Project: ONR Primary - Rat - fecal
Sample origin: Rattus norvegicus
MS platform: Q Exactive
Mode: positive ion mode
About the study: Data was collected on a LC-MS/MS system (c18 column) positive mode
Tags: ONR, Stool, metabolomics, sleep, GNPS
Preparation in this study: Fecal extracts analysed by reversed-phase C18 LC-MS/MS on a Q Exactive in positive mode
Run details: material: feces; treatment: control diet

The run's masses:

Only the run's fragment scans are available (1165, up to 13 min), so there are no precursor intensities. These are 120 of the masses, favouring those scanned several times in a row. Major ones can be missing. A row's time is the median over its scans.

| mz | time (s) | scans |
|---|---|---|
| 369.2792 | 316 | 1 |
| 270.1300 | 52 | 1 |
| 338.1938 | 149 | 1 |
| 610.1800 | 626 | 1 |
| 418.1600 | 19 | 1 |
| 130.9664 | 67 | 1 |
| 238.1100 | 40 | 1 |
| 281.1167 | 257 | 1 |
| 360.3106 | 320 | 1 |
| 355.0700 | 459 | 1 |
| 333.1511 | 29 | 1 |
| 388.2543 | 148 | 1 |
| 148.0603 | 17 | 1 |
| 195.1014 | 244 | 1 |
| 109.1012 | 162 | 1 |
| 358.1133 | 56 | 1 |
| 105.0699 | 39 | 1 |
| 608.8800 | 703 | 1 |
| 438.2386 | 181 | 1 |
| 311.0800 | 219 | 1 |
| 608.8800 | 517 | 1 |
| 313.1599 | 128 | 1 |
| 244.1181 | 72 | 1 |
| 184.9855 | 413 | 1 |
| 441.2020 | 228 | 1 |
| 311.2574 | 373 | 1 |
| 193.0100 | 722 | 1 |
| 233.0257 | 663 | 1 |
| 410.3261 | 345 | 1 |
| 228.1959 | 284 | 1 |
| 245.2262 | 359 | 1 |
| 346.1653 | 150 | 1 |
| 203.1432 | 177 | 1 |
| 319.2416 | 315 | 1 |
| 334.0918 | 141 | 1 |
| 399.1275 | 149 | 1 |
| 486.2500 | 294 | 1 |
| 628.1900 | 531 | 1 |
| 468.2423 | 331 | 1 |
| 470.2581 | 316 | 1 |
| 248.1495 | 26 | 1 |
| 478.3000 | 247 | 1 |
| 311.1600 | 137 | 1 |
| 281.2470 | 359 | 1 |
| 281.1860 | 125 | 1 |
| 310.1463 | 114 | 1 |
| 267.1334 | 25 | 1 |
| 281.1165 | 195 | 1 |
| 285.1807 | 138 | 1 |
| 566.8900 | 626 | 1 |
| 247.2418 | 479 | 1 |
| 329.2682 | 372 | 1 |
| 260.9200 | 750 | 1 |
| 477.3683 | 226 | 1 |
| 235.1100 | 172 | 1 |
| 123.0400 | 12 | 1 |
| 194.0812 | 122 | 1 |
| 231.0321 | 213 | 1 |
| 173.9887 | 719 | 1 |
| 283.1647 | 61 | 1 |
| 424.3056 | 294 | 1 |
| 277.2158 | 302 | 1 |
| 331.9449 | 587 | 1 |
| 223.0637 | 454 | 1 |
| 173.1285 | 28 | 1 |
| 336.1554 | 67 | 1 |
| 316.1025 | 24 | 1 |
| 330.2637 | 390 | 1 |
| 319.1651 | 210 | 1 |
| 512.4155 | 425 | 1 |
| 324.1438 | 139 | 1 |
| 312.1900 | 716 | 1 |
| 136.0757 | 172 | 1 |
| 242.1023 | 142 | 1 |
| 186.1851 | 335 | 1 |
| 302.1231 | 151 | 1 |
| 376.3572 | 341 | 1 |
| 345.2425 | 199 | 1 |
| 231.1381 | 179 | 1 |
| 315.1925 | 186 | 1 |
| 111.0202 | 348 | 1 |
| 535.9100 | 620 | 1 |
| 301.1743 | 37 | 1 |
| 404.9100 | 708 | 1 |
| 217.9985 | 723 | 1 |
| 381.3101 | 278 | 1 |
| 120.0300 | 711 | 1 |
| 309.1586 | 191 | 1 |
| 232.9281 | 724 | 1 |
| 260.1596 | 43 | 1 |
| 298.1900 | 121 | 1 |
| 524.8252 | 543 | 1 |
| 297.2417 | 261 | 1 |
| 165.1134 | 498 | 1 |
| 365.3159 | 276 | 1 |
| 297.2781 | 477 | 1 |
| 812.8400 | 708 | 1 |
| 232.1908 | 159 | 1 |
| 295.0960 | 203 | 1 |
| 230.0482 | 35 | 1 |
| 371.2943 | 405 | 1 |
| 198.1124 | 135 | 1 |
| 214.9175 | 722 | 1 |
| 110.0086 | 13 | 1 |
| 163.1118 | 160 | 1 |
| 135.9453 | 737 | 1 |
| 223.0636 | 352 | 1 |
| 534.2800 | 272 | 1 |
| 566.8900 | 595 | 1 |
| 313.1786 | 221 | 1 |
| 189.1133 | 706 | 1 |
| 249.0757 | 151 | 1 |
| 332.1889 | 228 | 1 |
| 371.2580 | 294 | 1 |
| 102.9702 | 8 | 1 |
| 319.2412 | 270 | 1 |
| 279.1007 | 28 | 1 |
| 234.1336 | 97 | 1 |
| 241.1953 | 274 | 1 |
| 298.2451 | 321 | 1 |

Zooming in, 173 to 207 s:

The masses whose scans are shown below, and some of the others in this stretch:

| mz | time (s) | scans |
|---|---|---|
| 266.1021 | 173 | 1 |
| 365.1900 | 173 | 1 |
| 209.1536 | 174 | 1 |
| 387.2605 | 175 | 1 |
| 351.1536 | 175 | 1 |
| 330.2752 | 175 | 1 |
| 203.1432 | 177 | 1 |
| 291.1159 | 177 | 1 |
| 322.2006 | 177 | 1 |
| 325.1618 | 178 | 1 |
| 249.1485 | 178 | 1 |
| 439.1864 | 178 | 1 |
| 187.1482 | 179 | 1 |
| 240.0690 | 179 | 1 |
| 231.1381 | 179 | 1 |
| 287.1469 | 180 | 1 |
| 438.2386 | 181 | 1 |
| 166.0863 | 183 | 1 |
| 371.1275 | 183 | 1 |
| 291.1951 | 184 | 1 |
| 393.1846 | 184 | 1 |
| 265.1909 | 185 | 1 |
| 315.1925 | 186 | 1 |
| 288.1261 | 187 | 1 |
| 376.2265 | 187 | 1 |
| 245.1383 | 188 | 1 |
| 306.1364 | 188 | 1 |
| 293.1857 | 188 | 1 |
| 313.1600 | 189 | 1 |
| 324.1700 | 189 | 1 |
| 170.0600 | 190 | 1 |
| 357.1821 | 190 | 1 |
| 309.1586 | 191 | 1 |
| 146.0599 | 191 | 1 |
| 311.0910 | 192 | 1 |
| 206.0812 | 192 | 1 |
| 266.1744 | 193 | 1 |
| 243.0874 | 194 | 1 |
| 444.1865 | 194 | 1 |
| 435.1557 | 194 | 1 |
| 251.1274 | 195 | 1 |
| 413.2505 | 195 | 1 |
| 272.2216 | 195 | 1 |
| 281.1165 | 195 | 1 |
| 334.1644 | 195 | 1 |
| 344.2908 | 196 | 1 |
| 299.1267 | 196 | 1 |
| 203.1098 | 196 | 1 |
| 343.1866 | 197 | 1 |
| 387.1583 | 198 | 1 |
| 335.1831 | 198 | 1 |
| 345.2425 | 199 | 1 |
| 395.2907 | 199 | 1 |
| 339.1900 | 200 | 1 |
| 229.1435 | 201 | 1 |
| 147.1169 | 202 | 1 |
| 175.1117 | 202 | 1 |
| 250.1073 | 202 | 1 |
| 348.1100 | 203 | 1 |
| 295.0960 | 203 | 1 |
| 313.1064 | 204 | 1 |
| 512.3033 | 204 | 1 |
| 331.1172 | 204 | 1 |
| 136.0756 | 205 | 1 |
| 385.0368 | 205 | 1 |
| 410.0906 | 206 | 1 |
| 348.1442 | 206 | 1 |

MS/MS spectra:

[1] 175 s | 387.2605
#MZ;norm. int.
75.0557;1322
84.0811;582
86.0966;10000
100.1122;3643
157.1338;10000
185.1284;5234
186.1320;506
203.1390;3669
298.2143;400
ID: Likely formula C18H34N4O5 ([M+H]+, ion C18H35N4O5+). Likely class: Polypeptides.
Peak assignments: m/z 203.1390 C9H19N2O3+ | m/z 185.1284 C9H17N2O2+ | m/z 157.1338 C8H17N2O+ | m/z 100.1122 C6H14N+ | m/z 86.0966 C5H12N+ | m/z 84.0811 C5H10N+ | m/z 75.0557 C2H7N2O+
Ranked candidates for C18H34N4O5 [M+H]+: CCC(C)C(N)C(=O)NC(C)C(=O)NC(C)C(=O)NC(C(=O)O)C(C)CC: 0.05 | CC(C)CC(N)C(=O)NC(C)C(=O)NC(C)C(=O)NC(CC(C)C)C(=O)O (in silico): 0.04 | CC(C)CC(NC(=O)C(C)NC(=O)C(CC(C)C)NC(=O)C(C)N)C(=O)O: 0.04 | none of these: 0.87

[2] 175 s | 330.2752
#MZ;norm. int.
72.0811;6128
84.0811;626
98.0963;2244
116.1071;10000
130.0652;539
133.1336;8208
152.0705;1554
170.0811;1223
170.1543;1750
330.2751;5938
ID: Likely formula C17H35N3O3 ([M+H]+, ion C17H36N3O3+). Likely class: Carboxylic acids and derivatives.
Peak assignments: m/z 330.2751 C17H36N3O3+ (precursor) | m/z 170.1543 C10H20NO+ | m/z 170.0811 C8H12NO3+ | m/z 152.0705 C8H10NO2+ | m/z 133.1336 C6H17N2O+ | m/z 130.0652 C9H8N+ | m/z 116.1071 C6H14NO+ | m/z 98.0963 C6H12N+ | m/z 84.0811 C5H10N+ | m/z 72.0811 C4H10N+

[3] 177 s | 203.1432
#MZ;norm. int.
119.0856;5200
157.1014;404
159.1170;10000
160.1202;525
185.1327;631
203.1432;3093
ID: Ion formula C14H19O+; adduct and structure open.
Peak assignments: m/z 203.1432 C14H19O+ (precursor) | m/z 185.1327 C14H17+ loss of H2O | m/z 159.1170 C12H15+ loss of C2H4O | m/z 157.1014 C12H13+ loss of C2H6O | m/z 119.0856 C9H11+ loss of C5H8O

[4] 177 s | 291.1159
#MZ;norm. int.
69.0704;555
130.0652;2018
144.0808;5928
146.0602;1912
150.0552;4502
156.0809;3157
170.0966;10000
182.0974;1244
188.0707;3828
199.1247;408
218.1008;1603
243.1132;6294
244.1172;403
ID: Likely formula C15H18N2O2S ([M+H]+, ion C15H19N2O2S+).
Peak assignments: m/z 243.1132 C14H15N2O2+ loss of CH4S | m/z 218.1008 C13H16NS+ loss of C2H3NO2 | m/z 188.0707 C11H10NO2+ | m/z 182.0974 C13H12N+ | m/z 170.0966 C12H12N+ | m/z 156.0809 C11H10N+ | m/z 150.0552 C8H8NO2+ | m/z 146.0602 C9H8NO+ | m/z 144.0808 C10H10N+ | m/z 130.0652 C9H8N+ | m/z 69.0704 C5H9+
Ranked candidates for C15H18N2O2S [M+H]+: CSCCC1NC(C(=O)O)Cc2c1[nH]c1ccccc21 (in silico): 0.19 | none of these: 0.81

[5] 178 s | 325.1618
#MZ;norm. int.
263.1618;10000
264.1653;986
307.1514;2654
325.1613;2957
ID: Likely formula C15H26O6 ([M+Na]+, ion C15H26NaO6+).
Peak assignments: m/z 325.1613 C15H26NaO6+ (precursor) | m/z 307.1514 C15H24NaO5+ loss of H2O | m/z 263.1618 C14H24NaO3+ loss of CH2O3

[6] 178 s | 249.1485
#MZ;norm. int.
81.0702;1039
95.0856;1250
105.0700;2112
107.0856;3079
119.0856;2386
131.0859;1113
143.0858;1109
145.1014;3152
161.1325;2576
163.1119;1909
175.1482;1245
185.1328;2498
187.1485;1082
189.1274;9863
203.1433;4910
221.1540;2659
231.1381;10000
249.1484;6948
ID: Ion formula C15H21O3+; adduct and structure open. Likely class: Prenol lipids.
Peak assignments: m/z 249.1484 C15H21O3+ (precursor) | m/z 231.1381 C15H19O2+ loss of H2O | m/z 221.1540 C14H21O2+ loss of CO | m/z 203.1433 C14H19O+ loss of CH2O2 | m/z 189.1274 C13H17O+ loss of C2H4O2 | m/z 187.1485 C14H19+ loss of CH2O3 | m/z 185.1328 C14H17+ loss of CH2O2 + H2O | m/z 175.1482 C13H19+ loss of C2H2O3 | m/z 163.1119 C11H15O+ loss of C4H6O2 | m/z 161.1325 C12H17+ loss of C3H4O3 | m/z 145.1014 C11H13+ | m/z 143.0858 C11H11+ | m/z 131.0859 C10H11+ | m/z 119.0856 C9H11+ | m/z 107.0856 C8H11+ | m/z 105.0700 C8H9+ | m/z 95.0856 C7H11+ | m/z 81.0702 C6H9+

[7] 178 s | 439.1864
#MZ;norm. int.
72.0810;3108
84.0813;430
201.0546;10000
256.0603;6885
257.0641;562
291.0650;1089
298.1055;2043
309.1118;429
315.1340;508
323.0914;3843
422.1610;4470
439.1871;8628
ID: Likely formula C24H26N2O6 ([M+H]+, ion C24H27N2O6+).
Peak assignments: m/z 439.1871 C24H27N2O6+ (precursor) | m/z 422.1610 C24H24NO6+ loss of NH3 | m/z 323.0914 C19H15O5+ | m/z 315.1340 C17H19N2O4+ | m/z 309.1118 C19H17O4+ | m/z 291.0650 C18H11O4+ | m/z 256.0603 C14H10NO4+ | m/z 201.0546 C12H9O3+ | m/z 84.0813 C5H10N+ | m/z 72.0810 C4H10N+

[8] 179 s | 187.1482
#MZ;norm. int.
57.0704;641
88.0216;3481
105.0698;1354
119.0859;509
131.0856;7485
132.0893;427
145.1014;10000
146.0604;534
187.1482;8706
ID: Ion formula C14H19+; adduct and structure open.
Peak assignments: m/z 187.1482 C14H19+ (precursor) | m/z 145.1014 C11H13+ loss of C3H6 | m/z 131.0856 C10H11+ loss of C4H8 | m/z 119.0859 C9H11+ loss of C5H8 | m/z 105.0698 C8H9+ loss of C6H10 | m/z 57.0704 C4H9+

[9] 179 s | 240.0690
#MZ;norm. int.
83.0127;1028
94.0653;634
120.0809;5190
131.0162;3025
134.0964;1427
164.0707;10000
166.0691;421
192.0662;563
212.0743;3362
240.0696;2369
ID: Ion formula probably C11H14NO3S+.
Peak assignments: m/z 240.0696 C11H14NO3S+ (precursor) | m/z 212.0743 C10H14NO2S+ loss of CO | m/z 192.0662 C10H10NO3+ loss of CH4S | m/z 166.0691 C9H12NS+ loss of C2H2O3 | m/z 164.0707 C9H10NO2+ loss of C2H4OS | m/z 134.0964 C9H12N+ | m/z 131.0162 C5H7O2S+ | m/z 120.0809 C8H10N+ | m/z 94.0653 C6H8N+ | m/z 83.0127 C4H3O2+
Ranked candidates for C11H13NO3S [M+H]+: CSCCC1C(=O)OCc2ccc(C=O)n21: 0.10 | none of these: 0.90

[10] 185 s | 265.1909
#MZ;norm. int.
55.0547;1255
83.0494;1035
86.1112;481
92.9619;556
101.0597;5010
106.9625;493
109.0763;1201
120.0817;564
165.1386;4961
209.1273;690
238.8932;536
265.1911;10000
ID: Ion formula probably C15H25N2O2+.
Peak assignments: m/z 265.1911 C15H25N2O2+ (precursor) | m/z 165.1386 C10H17N2+ | m/z 120.0817 C8H10N+ | m/z 109.0763 C6H9N2+ | m/z 101.0597 C5H9O2+ | m/z 83.0494 C5H7O+ | m/z 55.0547 C4H7+

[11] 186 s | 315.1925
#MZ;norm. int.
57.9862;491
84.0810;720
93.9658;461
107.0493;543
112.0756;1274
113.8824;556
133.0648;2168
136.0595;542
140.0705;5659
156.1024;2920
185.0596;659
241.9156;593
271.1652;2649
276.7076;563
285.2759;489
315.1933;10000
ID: Ion formula probably C15H27N2O5+. A better scan would help confirm this.
Peak assignments: m/z 315.1933 C15H27N2O5+ (precursor) | m/z 271.1652 C13H23N2O4+ loss of C2H4O | m/z 156.1024 C8H14NO2+ | m/z 140.0705 C7H10NO2+ | m/z 133.0648 C9H9O+ | m/z 112.0756 C6H10NO+ | m/z 107.0493 C7H7O+ | m/z 84.0810 C5H10N+

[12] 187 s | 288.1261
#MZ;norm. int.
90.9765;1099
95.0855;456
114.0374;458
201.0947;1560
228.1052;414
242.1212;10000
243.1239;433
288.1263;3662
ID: Ion formula C13H22NO4S+; adduct and structure open. Likely class: Carboxylic acids and derivatives.
Peak assignments: m/z 288.1263 C13H22NO4S+ (precursor) | m/z 242.1212 C12H20NO2S+ loss of CH2O2 | m/z 228.1052 C11H18NO2S+ loss of C2H4O2 | m/z 201.0947 C10H17O2S+ loss of C3H5NO2 | m/z 114.0374 C5H8NS+ | m/z 95.0855 C7H11+

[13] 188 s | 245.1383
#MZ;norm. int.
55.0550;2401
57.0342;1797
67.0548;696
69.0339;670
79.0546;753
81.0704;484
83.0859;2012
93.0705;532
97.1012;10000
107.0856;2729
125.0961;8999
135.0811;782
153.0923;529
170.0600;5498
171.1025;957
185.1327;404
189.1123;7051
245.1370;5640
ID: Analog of Diethyl 2-methyl-3-oxosuccinate (CCOC(=O)C(=O)C(C)C(=O)OCC); mass difference +42.0470, +C3H6. Formula C12H20O5, [M+H]+. Treat the relationship as a lead only.
Peak assignments: m/z 245.1370 C12H21O5+ (precursor) | m/z 189.1123 C9H17O4+ loss of C3H4O | m/z 171.1025 C9H15O3+ loss of C3H6O2 | m/z 135.0811 C9H11O+ | m/z 125.0961 C8H13O+ | m/z 107.0856 C8H11+ | m/z 97.1012 C7H13+ | m/z 93.0705 C7H9+ | m/z 83.0859 C6H11+ | m/z 81.0704 C6H9+ | m/z 79.0546 C6H7+ | m/z 69.0339 C4H5O+ | m/z 67.0548 C5H7+ | m/z 57.0342 C3H5O+ | m/z 55.0550 C4H7+

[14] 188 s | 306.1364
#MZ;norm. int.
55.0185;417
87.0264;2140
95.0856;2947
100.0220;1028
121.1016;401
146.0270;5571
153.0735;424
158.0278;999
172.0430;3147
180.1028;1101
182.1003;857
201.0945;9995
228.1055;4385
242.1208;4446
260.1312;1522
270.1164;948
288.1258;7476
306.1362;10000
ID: Likely formula C13H23NO5S ([M+H]+, ion C13H24NO5S+).
Peak assignments: m/z 306.1362 C13H24NO5S+ (precursor) | m/z 288.1258 C13H22NO4S+ loss of H2O | m/z 270.1164 C13H20NO3S+ loss of 2 H2O | m/z 260.1312 C12H22NO3S+ loss of CH2O2 | m/z 242.1208 C12H20NO2S+ loss of CH2O2 + H2O | m/z 228.1055 C11H18NO2S+ loss of C2H6O3 | m/z 201.0945 C10H17O2S+ | m/z 182.1003 C10H16NS+ | m/z 180.1028 C10H14NO2+ | m/z 172.0430 C7H10NO2S+ | m/z 158.0278 C6H8NO2S+ | m/z 153.0735 C9H13S+ | m/z 146.0270 C5H8NO2S+ | m/z 121.1016 C9H13+ | m/z 100.0220 C4H6NS+ | m/z 95.0856 C7H11+ | m/z 87.0264 C4H7S+ | m/z 55.0185 C3H3O+

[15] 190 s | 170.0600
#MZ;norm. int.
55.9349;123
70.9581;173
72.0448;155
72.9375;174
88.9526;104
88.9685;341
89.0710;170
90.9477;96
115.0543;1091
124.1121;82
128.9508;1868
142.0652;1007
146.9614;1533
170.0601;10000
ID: [M+H-H2O]+ of C11H9NO2; best candidate, uncertain: Indoleacrylic acid, O=C(O)C=Cc1c[nH]c2ccccc12.

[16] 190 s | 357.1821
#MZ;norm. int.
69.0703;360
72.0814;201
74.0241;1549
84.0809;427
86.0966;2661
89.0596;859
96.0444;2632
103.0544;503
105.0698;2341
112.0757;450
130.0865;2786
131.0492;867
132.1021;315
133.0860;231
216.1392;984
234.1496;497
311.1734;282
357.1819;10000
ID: Candidate ion formulas, none certain: C20H25N2O4+, score 0.52. If right, neutral C20H24N2O4, [M+H]+. Under C20H25N2O4+: fragment formulas: 234.1496 C14H20NO2+, 216.1392 C14H18NO+, 132.1021 C6H14NO2+, 131.0492 C9H7O+, 130.0865 C6H12NO2+, 112.0757 C6H10NO+, 105.0698 C8H9+, 103.0544 C8H7+, 96.0444 C5H6NO+, 86.0966 C5H12N+, 84.0809 C5H10N+, 74.0241 C2H4NO2+, 72.0814 C4H10N+, 69.0703 C5H9+.

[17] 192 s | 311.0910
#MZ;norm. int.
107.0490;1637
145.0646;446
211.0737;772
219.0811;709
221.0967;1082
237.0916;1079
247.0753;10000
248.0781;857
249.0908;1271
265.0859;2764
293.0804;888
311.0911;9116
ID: Likely formula C18H14O5 ([M+H]+, ion C18H15O5+).
Peak assignments: m/z 311.0911 C18H15O5+ (precursor) | m/z 293.0804 C18H13O4+ loss of H2O | m/z 265.0859 C17H13O3+ loss of CH2O2 | m/z 249.0908 C17H13O2+ loss of CH2O3 | m/z 247.0753 C17H11O2+ loss of CH2O2 + H2O | m/z 237.0916 C16H13O2+ loss of C2H2O3 | m/z 221.0967 C16H13O+ loss of C2H2O4 | m/z 219.0811 C16H11O+ loss of C2H4O4 | m/z 145.0646 C10H9O+ | m/z 107.0490 C7H7O+

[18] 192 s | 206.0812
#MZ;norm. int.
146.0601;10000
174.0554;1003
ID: Likely formula C11H11NO3 ([M+H]+, ion C11H12NO3+).
Peak assignments: m/z 174.0554 C10H8NO2+ loss of CH4O | m/z 146.0601 C9H8NO+ loss of C2H4O2
Ranked candidates for C11H11NO3 [M+H]+: Methyl oxindole-3-acetate, COC(=O)CC1C(=O)Nc2ccccc21: 0.40 | none of these: 0.60

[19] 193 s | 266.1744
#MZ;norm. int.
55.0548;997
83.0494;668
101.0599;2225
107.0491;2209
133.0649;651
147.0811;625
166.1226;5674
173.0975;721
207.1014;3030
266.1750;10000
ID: Ion formula C15H24NO3+; adduct and structure open.
Peak assignments: m/z 266.1750 C15H24NO3+ (precursor) | m/z 207.1014 C12H15O3+ loss of C3H9N | m/z 166.1226 C10H16NO+ | m/z 147.0811 C10H11O+ | m/z 133.0649 C9H9O+ | m/z 107.0491 C7H7O+ | m/z 101.0599 C5H9O2+ | m/z 83.0494 C5H7O+ | m/z 55.0548 C4H7+

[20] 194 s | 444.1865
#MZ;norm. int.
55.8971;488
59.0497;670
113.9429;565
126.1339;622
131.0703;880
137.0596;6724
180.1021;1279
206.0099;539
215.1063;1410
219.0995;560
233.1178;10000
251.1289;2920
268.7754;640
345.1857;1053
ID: Likely formula C20H26O10 ([M+NH4]+, ion C20H30NO10+). Likely class: Organooxygen compounds.
Peak assignments: m/z 251.1289 C14H19O4+ | m/z 233.1178 C14H17O3+ | m/z 215.1063 C14H15O2+ | m/z 180.1021 C10H14NO2+ | m/z 137.0596 C8H9O2+ | m/z 131.0703 C6H11O3+ | m/z 59.0497 C3H7O+
Ranked candidates for C20H26O10 [M+NH4]+: delta-CEHC glucuronide, Cc1cc(OC2OC(C(=O)O)C(O)C(O)C2O)cc2c1OC(C)(CCC(=O)O)CC2: 0.19 | none of these: 0.81

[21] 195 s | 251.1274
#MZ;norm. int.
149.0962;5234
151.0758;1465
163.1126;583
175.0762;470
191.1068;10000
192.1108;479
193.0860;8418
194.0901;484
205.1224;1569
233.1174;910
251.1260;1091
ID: Ion formula C14H19O4+; adduct and structure open.
Peak assignments: m/z 251.1260 C14H19O4+ (precursor) | m/z 233.1174 C14H17O3+ loss of H2O | m/z 205.1224 C13H17O2+ loss of CH2O2 | m/z 193.0860 C11H13O3+ loss of C3H6O | m/z 191.1068 C12H15O2+ loss of C2H4O2 | m/z 175.0762 C11H11O2+ loss of C3H8O2 | m/z 163.1126 C11H15O+ loss of C3H4O3 | m/z 151.0758 C9H11O2+ | m/z 149.0962 C10H13O+

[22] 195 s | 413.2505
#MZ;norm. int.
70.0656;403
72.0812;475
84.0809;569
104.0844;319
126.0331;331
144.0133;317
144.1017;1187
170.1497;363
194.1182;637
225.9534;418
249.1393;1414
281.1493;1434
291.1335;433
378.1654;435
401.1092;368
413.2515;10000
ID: Low-mass fragments fit 84.0809 C5H10N+, 72.0812 C4H10N+, 70.0656 C4H8N+. Often a marker: 84.0809 (lysine or pipecolate immonium), 70.0656 (proline immonium); isomers are possible.

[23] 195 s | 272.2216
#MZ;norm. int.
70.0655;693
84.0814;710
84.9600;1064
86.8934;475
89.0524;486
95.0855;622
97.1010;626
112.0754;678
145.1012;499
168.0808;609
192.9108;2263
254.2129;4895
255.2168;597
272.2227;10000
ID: Ion formula C15H30NO3+; adduct and structure open.
Peak assignments: m/z 272.2227 C15H30NO3+ (precursor) | m/z 254.2129 C15H28NO2+ loss of H2O | m/z 145.1012 C11H13+ | m/z 112.0754 C6H10NO+ | m/z 97.1010 C7H13+ | m/z 95.0855 C7H11+ | m/z 84.0814 C5H10N+ | m/z 70.0655 C4H8N+

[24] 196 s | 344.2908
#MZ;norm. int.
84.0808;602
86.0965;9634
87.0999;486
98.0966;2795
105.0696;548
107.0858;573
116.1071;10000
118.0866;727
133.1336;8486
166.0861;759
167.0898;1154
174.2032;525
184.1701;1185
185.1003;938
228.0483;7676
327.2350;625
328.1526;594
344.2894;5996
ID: Likely formula C18H37N3O3 ([M+H]+, ion C18H38N3O3+). Likely class: Carboxylic acids and derivatives.
Peak assignments: m/z 344.2894 C18H38N3O3+ (precursor) | m/z 184.1701 C11H22NO+ | m/z 166.0861 C9H12NO2+ | m/z 133.1336 C6H17N2O+ | m/z 118.0866 C5H12NO2+ | m/z 116.1071 C6H14NO+ | m/z 107.0858 C8H11+ | m/z 105.0696 C8H9+ | m/z 98.0966 C6H12N+ | m/z 86.0965 C5H12N+ | m/z 84.0808 C5H10N+

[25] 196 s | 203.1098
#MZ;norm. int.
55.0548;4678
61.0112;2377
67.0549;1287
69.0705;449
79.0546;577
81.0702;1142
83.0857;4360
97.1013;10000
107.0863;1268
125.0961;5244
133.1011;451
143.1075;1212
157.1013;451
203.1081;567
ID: Ion formula C10H19O2S+; adduct and structure open.
Peak assignments: m/z 203.1081 C10H19O2S+ (precursor) | m/z 143.1075 C8H15O2+ loss of C2H4S | m/z 133.1011 C10H13+ | m/z 125.0961 C8H13O+ loss of C2H6OS | m/z 107.0863 C8H11+ | m/z 97.1013 C7H13+ | m/z 83.0857 C6H11+ | m/z 81.0702 C6H9+ | m/z 79.0546 C6H7+ | m/z 69.0705 C5H9+ | m/z 67.0549 C5H7+ | m/z 61.0112 C2H5S+ | m/z 55.0548 C4H7+

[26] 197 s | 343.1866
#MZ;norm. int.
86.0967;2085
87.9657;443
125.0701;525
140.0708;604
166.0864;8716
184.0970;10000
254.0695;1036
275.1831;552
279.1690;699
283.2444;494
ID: Ion formula probably C16H27N2O6+.
Peak assignments: m/z 184.0970 C9H14NO3+ | m/z 166.0864 C9H12NO2+ | m/z 140.0708 C7H10NO2+ | m/z 125.0701 C6H9N2O+ | m/z 86.0967 C5H12N+

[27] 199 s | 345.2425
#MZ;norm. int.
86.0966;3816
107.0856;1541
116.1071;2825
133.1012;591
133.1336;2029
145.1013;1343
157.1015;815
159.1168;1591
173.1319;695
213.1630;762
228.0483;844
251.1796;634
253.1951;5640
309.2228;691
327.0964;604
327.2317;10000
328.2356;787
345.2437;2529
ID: Losses from the precursor: H2O to 327.2317. Low-mass fragments fit 173.1319 C13H17+, 159.1168 C12H15+, 157.1015 C12H13+, 145.1013 C11H13+, 133.1336 C6H17N2O+, 133.1012 C10H13+, 116.1071 C6H14NO+, 107.0856 C8H11+, 86.0966 C5H12N+. Often a marker: 86.0966 (leucine or isoleucine immonium); isomers are possible.

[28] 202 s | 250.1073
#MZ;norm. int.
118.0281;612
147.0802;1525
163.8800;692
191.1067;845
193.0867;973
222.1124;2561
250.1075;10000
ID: Ion formula probably C13H16NO4+. A better scan would help confirm this.
Peak assignments: m/z 250.1075 C13H16NO4+ (precursor) | m/z 222.1124 C12H16NO3+ loss of CO | m/z 193.0867 C11H13O3+ loss of C2H3NO | m/z 191.1067 C12H15O2+ loss of CHNO2 | m/z 147.0802 C10H11O+ | m/z 118.0281 C7H4NO+
Ranked candidates for C13H15NO4 [M+H]+: 1-(3,4-dimethoxyphenyl)-3-methylpyrrolidine-2,5-dione, COc1ccc(N2C(=O)CC(C)C2=O)cc1OC: 0.08 | COc1cc(C=O)cc2c1OC(C)(C)C(=O)N2C: 0.04 | Erinacerin M, CC(=O)c1cn2c(cc1=O)COC(=O)C2C(C)C: 0.03 | none of these: 0.85

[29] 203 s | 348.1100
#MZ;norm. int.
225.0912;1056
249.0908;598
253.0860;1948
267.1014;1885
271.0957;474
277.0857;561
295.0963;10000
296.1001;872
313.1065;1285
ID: Candidate ion formulas, none certain: C17H19ClN3O3+, score 0.13.

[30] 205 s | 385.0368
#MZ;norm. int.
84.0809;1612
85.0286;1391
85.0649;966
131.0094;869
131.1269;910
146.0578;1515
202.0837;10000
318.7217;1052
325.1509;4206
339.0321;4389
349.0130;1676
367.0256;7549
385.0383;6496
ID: Candidate ion formulas, none certain: C11H17N2O9S2+, score 0.13. Losses from the precursor: CH2O2 to 339.0321. Low-mass fragments fit 85.0649 C5H9O+, 85.0286 C4H5O2+, 84.0809 C5H10N+. Often a marker: 84.0809 (lysine or pipecolate immonium); isomers are possible.

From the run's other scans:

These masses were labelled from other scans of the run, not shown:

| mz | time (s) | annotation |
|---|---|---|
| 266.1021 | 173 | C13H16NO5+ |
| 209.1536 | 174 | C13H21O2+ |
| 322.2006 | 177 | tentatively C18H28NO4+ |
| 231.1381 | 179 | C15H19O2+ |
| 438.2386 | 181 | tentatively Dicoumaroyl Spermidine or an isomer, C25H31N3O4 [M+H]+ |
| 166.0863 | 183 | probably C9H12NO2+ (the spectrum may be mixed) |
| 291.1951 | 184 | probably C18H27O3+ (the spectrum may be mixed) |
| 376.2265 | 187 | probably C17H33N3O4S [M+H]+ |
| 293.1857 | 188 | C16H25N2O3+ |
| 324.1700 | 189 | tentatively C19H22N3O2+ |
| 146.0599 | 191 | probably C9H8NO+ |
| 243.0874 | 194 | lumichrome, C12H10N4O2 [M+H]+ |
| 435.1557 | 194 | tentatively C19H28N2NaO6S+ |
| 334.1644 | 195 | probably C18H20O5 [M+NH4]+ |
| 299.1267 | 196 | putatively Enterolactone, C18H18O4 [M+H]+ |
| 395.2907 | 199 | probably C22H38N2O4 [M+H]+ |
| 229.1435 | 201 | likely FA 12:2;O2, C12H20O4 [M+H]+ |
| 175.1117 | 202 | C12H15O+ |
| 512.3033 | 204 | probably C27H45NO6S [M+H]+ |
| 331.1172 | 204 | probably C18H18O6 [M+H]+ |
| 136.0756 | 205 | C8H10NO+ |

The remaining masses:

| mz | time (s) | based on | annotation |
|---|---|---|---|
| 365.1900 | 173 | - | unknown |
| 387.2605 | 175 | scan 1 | probably C18H34N4O5 [M+H]+ |
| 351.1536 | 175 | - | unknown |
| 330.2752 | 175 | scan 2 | probably C17H35N3O3 [M+H]+ |
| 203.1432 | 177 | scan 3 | C14H19O+ |
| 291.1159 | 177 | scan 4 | probably C15H18N2O2S [M+H]+ |
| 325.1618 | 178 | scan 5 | probably C15H26O6 [M+Na]+ |
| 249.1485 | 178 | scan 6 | C15H21O3+ |
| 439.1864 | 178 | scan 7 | probably C24H26N2O6 [M+H]+ |
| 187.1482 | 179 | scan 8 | C14H19+ |
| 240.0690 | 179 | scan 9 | tentatively C11H14NO3S+ |
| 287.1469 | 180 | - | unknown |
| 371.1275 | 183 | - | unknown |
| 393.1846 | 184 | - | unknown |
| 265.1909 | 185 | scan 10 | tentatively C15H25N2O2+ |
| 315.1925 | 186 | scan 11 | tentatively C15H27N2O5+ |
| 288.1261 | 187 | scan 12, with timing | probably [M+H-H2O]+ of the molecule that gives 306.1364 (C13H23NO5S) |
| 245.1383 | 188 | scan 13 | probably C12H20O5 [M+H]+ |
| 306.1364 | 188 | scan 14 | probably C13H23NO5S [M+H]+ |
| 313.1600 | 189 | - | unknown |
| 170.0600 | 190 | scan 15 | tentatively Indoleacrylic acid, C11H9NO2 [M+H-H2O]+ |
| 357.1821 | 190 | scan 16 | unknown |
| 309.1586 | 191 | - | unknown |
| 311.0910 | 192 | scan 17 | probably C18H14O5 [M+H]+ |
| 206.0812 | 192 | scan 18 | probably C11H11NO3 [M+H]+ |
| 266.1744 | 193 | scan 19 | C15H24NO3+ |
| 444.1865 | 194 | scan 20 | probably C20H26O10 [M+NH4]+ |
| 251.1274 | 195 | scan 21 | C14H19O4+ |
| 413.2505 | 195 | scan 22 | unknown |
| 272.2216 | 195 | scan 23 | C15H30NO3+ |
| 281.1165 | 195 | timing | probably [M+H-H2O]+ of the molecule that gives 299.1267 (putatively Enterolactone) |
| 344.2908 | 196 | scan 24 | probably C18H37N3O3 [M+H]+ |
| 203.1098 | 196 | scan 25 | C10H19O2S+ |
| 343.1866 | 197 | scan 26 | tentatively C16H27N2O6+ |
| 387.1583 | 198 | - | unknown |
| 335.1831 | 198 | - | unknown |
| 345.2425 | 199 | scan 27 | unknown |
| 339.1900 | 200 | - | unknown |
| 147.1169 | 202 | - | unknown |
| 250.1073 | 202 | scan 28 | tentatively C13H16NO4+ |
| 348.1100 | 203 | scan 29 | unknown |
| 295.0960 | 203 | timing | probably [M+H-2H2O]+ of the molecule that gives 331.1172 (C18H18O6) |
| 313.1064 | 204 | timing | probably [M+H-H2O]+ of the molecule that gives 331.1172 (C18H18O6) |
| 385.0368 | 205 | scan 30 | unknown |
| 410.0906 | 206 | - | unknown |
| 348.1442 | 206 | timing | probably [M+NH4]+ of the molecule that gives 331.1172 (C18H18O6) |

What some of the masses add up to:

- At 188 s, 2 masses probably come from one molecule, C13H23NO5S: 306.1364 [M+H]+ and 288.1261 [M+H-H2O]+.
- At 196 s, 2 masses probably come from one molecule, putatively Enterolactone (C18H18O4): 299.1267 [M+H]+ and 281.1165 [M+H-H2O]+.
- At 204 s, 4 masses probably come from one molecule, C18H18O6: 331.1172 [M+H]+, 348.1442 [M+NH4]+, 313.1064 [M+H-H2O]+ and 295.0960 [M+H-2H2O]+.